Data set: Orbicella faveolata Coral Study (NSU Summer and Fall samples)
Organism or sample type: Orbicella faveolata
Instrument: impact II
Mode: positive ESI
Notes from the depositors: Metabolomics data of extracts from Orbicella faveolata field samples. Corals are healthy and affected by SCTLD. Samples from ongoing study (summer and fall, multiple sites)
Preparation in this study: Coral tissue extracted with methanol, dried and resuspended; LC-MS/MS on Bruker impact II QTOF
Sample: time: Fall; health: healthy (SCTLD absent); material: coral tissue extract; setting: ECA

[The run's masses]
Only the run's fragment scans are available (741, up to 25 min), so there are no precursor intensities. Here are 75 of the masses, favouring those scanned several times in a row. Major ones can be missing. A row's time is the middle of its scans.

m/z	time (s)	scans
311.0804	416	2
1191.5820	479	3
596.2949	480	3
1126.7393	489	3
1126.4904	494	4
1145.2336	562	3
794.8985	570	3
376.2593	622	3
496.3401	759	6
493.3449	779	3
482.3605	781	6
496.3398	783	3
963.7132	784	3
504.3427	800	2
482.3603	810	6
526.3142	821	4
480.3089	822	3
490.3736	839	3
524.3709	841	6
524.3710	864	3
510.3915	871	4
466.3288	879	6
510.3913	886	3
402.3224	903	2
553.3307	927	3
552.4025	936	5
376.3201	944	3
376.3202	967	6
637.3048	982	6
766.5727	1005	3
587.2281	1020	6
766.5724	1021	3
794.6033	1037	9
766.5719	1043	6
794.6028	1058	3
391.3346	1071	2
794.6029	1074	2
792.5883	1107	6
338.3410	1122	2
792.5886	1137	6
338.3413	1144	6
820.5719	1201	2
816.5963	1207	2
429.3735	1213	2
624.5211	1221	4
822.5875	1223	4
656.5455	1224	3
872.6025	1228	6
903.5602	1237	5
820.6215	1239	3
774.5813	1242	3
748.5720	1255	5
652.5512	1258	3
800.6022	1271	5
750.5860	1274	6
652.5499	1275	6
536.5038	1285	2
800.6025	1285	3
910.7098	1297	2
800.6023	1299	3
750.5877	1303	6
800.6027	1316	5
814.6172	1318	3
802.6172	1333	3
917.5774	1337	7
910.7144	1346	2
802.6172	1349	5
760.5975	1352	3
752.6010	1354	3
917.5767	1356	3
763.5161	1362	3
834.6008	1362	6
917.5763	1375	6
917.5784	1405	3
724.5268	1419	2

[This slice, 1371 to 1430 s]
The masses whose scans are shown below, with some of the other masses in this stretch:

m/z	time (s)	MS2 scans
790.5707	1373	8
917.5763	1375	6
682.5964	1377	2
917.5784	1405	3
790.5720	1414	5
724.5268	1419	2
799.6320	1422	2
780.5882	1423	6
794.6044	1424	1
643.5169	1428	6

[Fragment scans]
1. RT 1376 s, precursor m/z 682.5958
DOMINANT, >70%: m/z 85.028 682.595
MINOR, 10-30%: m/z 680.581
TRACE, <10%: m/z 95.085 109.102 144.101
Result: Ranked ion formulas (unconfirmed): C41H80NO6+, score 0.78. If C41H80NO6+: peaks explained: 109.102 C8H13+, 95.085 C7H11+, 85.028 C4H5O2+. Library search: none.

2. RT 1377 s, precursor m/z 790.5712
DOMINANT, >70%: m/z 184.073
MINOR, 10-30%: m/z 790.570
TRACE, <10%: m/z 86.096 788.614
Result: Best ion formula, uncertain: C46H81NO7P+. Confidence 0.78.
Annotated peaks: 86.096 = C5H12N+ | 790.570 = precursor

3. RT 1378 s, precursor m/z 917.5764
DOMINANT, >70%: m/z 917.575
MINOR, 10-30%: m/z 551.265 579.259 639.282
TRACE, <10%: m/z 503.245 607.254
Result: Best ion formula, uncertain: C56H77N4O7+. Confidence 0.63.
Structure candidates for C56H76N4O7 [M+H]+, most likely first: C=Cc1c(C)c2cc3nc(c4c5nc(cc6[nH]c(cc1[nH]2)c(C)c6CC)C(C)=C5C(=O)OC4(OC)C(=O)OC)C(CCC(=O)OCC=C(C)CCCC(C)CCCC(C)CCCC(C)C)C3C 38% | C=Cc1c2[nH]c(c1C)C=C1N=C(C(=C(O)C(=O)OC)C3=NC(=CC4=NC(=C2)C(C)=C4CC)C(C)=C3C(=O)OC)C(CCC(=O)OCC=C(C)CCCC(C)CCCC(C)CCCC(C)C)C1C 3% | none of these 59%
Annotated peaks: 551.265 = C33H35N4O4+ | 579.259 = C34H35N4O5+ | 607.254 = C35H35N4O6+ | 639.282 = C36H39N4O7+ | 917.575 = precursor

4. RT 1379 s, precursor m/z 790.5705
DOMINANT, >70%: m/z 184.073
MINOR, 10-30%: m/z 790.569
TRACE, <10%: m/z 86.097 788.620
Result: Best ion formula, uncertain: C46H81NO7P+. Confidence 0.78.
Annotated peaks: 86.097 = C5H12N+ | 790.569 = precursor

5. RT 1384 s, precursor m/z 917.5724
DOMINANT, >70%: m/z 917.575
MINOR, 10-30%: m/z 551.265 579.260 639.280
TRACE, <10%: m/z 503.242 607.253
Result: Best ion formula, uncertain: C56H77N4O7+. Confidence 0.63.
Structure candidates for C56H76N4O7 [M+H]+, most likely first: C=Cc1c(C)c2cc3nc(c4c5nc(cc6[nH]c(cc1[nH]2)c(C)c6CC)C(C)=C5C(=O)OC4(OC)C(=O)OC)C(CCC(=O)OCC=C(C)CCCC(C)CCCC(C)CCCC(C)C)C3C 38% | C=Cc1c2[nH]c(c1C)C=C1N=C(C(=C(O)C(=O)OC)C3=NC(=CC4=NC(=C2)C(C)=C4CC)C(C)=C3C(=O)OC)C(CCC(=O)OCC=C(C)CCCC(C)CCCC(C)CCCC(C)C)C1C 3% | none of these 59%
Annotated peaks: 551.265 = C33H35N4O4+ | 579.260 = C34H35N4O5+ | 607.253 = C35H35N4O6+ | 639.280 = C36H39N4O7+ | 917.575 = precursor

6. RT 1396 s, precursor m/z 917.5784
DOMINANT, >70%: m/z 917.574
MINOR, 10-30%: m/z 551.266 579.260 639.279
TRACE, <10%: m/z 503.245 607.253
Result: Best ion formula, uncertain: C56H77N4O7+. Confidence 0.63.
Structure candidates for C56H76N4O7 [M+H]+, most likely first: C=Cc1c(C)c2cc3nc(c4c5nc(cc6[nH]c(cc1[nH]2)c(C)c6CC)C(C)=C5C(=O)OC4(OC)C(=O)OC)C(CCC(=O)OCC=C(C)CCCC(C)CCCC(C)CCCC(C)C)C3C 38% | C=Cc1c2[nH]c(c1C)C=C1N=C(C(=C(O)C(=O)OC)C3=NC(=CC4=NC(=C2)C(C)=C4CC)C(C)=C3C(=O)OC)C(CCC(=O)OCC=C(C)CCCC(C)CCCC(C)CCCC(C)C)C1C 3% | none of these 59%
Annotated peaks: 551.266 = C33H35N4O4+ | 579.260 = C34H35N4O5+ | 607.253 = C35H35N4O6+ | 639.279 = C36H39N4O7+ | 917.574 = precursor

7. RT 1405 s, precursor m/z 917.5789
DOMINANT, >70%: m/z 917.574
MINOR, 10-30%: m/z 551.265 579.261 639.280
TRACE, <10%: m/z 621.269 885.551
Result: Tentatively C=Cc1c2[nH]c(c1C)C=C1N=C(C(=C(O)C(=O)OC)C3=NC(=CC4=NC(=C2)C(C)=C4CC)C(C)=C3C(=O)OC)C(CCC(=O)OCC=C(C)CCCC(C)CCCC(C)CCCC(C)C)C1C or a related isomer (C56H76N4O7, [M+H]+). Confidence 0.52.
Annotated peaks: 551.265 = C33H35N4O4+ | 579.261 = C34H35N4O5+ | 621.269 = C36H37N4O6+ | 639.280 = C36H39N4O7+ | 885.551 = C55H73N4O6+ (CH4O lost) | 917.574 = precursor

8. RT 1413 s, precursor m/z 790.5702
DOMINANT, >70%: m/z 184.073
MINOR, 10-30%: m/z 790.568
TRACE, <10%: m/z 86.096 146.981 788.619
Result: Best ion formula, uncertain: C44H82NNaO7P+. Another ion of the same compound would help confirm this. Confidence 0.88.
Annotated peaks: 86.096 = C5H12N+ | 146.981 = C2H5NaO4P+ | 790.568 = precursor

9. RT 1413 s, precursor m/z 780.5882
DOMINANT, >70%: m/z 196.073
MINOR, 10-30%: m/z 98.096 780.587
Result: Best ion formula, uncertain: C45H83NO7P+. Confidence 0.68.
Annotated peaks: 98.096 = C6H12N+ | 196.073 = C6H15NO4P+ | 780.587 = precursor

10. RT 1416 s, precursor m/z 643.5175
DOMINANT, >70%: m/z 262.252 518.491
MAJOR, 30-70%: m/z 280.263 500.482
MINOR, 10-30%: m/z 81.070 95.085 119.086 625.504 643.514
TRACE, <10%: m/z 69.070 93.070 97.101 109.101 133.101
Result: Ion C36H72N2O5P+, likely [M+H]+ of C36H71N2O5P; structure open. Confidence 0.73.
Structure candidates for C36H71N2O5P [M+H]+, most likely first: CCCCCCCCCC=CCCC=CC(O)C(COP(=O)(O)CCN)NC(=O)CCCCCCCCCCCCCCC 35% | none of these 65%
Annotated peaks: 69.070 = C5H9+ | 81.070 = C6H9+ | 93.070 = C7H9+ | 95.085 = C7H11+ | 97.101 = C7H13+ | 109.101 = C8H13+ | 119.086 = C9H11+ | 133.101 = C10H13+ | 262.252 = C18H32N+ | 280.263 = C18H34NO+ | 500.482 = C34H62NO+ | 518.491 = C34H64NO2+ | 625.504 = C36H70N2O4P+ (H2O lost) | 643.514 = precursor

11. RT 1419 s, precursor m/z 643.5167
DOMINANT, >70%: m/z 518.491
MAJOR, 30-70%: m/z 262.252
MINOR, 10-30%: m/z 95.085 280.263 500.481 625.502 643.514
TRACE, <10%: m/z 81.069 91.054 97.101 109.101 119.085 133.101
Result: Ion C36H72N2O5P+, likely [M+H]+ of C36H71N2O5P; structure open. Confidence 0.73.
Structure candidates for C36H71N2O5P [M+H]+, most likely first: CCCCCCCCCC=CCCC=CC(O)C(COP(=O)(O)CCN)NC(=O)CCCCCCCCCCCCCCC 35% | none of these 65%
Annotated peaks: 81.069 = C6H9+ | 91.054 = C7H7+ | 95.085 = C7H11+ | 97.101 = C7H13+ | 109.101 = C8H13+ | 119.085 = C9H11+ | 133.101 = C10H13+ | 262.252 = C18H32N+ | 280.263 = C18H34NO+ | 500.481 = C34H62NO+ | 518.491 = C34H64NO2+ | 625.502 = C36H70N2O4P+ (H2O lost) | 643.514 = precursor

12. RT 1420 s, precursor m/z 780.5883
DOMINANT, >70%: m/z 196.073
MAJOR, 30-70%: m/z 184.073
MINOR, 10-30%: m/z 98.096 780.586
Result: Best ion formula, uncertain: C45H83NO7P+.
Annotated peaks: 98.096 = C6H12N+ | 196.073 = C6H15NO4P+ | 780.586 = precursor

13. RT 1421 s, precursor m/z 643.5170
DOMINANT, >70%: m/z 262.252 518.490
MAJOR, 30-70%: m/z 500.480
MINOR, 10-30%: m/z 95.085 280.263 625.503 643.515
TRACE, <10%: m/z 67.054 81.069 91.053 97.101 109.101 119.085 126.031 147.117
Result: Ion C36H72N2O5P+, likely [M+H]+ of C36H71N2O5P; structure open. Confidence 0.73.
Structure candidates for C36H71N2O5P [M+H]+, most likely first: CCCCCCCCCC=CCCC=CC(O)C(COP(=O)(O)CCN)NC(=O)CCCCCCCCCCCCCCC 35% | none of these 65%
Annotated peaks: 81.069 = C6H9+ | 91.053 = C7H7+ | 95.085 = C7H11+ | 97.101 = C7H13+ | 109.101 = C8H13+ | 119.085 = C9H11+ | 126.031 = C2H9NO3P+ | 262.252 = C18H32N+ | 280.263 = C18H34NO+ | 500.480 = C34H62NO+ | 518.490 = C34H64NO2+ | 625.503 = C36H70N2O4P+ (H2O lost) | 643.515 = precursor

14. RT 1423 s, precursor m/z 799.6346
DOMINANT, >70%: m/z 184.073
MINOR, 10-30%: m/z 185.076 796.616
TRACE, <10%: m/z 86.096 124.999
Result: Likely the lipid PC O-38:3 (C46H88NO7P, [M+H]+). The selected precursor is its M+1 isotope peak. Confidence 0.89.

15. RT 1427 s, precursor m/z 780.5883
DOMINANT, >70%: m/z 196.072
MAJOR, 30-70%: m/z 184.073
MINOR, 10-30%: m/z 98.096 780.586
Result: Best ion formula, uncertain: C45H83NO7P+.
Annotated peaks: 98.096 = C6H12N+ | 196.072 = C6H15NO4P+ | 780.586 = precursor

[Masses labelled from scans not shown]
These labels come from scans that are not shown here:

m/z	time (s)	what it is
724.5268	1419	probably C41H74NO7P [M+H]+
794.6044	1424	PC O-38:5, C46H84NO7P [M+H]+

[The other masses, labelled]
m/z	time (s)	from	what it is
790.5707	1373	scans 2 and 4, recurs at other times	tentatively C46H81NO7P+ (perhaps background, or a peak's tail)
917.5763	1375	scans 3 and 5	tentatively C56H77N4O7+
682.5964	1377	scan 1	unknown
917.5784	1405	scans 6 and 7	tentatively C=Cc1c2[nH]c(c1C)C=C1N=C(C(=C(O)C(=O)OC)C3=NC(=CC4=NC(=C2)C(C)=C4CC)C(C)=C3C(=O)OC)C(CCC(=O)OCC=C(C)CCCC(C)CCCC(C)CCCC(C)C)C1C or an isomer, C56H76N4O7 [M+H]+
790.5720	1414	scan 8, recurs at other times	tentatively C44H82NNaO7P+ (perhaps background, or a peak's tail)
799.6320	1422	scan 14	perhaps an isotope peak of C46H89NO7P+
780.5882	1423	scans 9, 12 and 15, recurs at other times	tentatively C45H83NO7P+ (perhaps background, or a peak's tail)
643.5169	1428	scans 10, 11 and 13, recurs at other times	probably C36H71N2O5P [M+H]+ (perhaps background, or a peak's tail)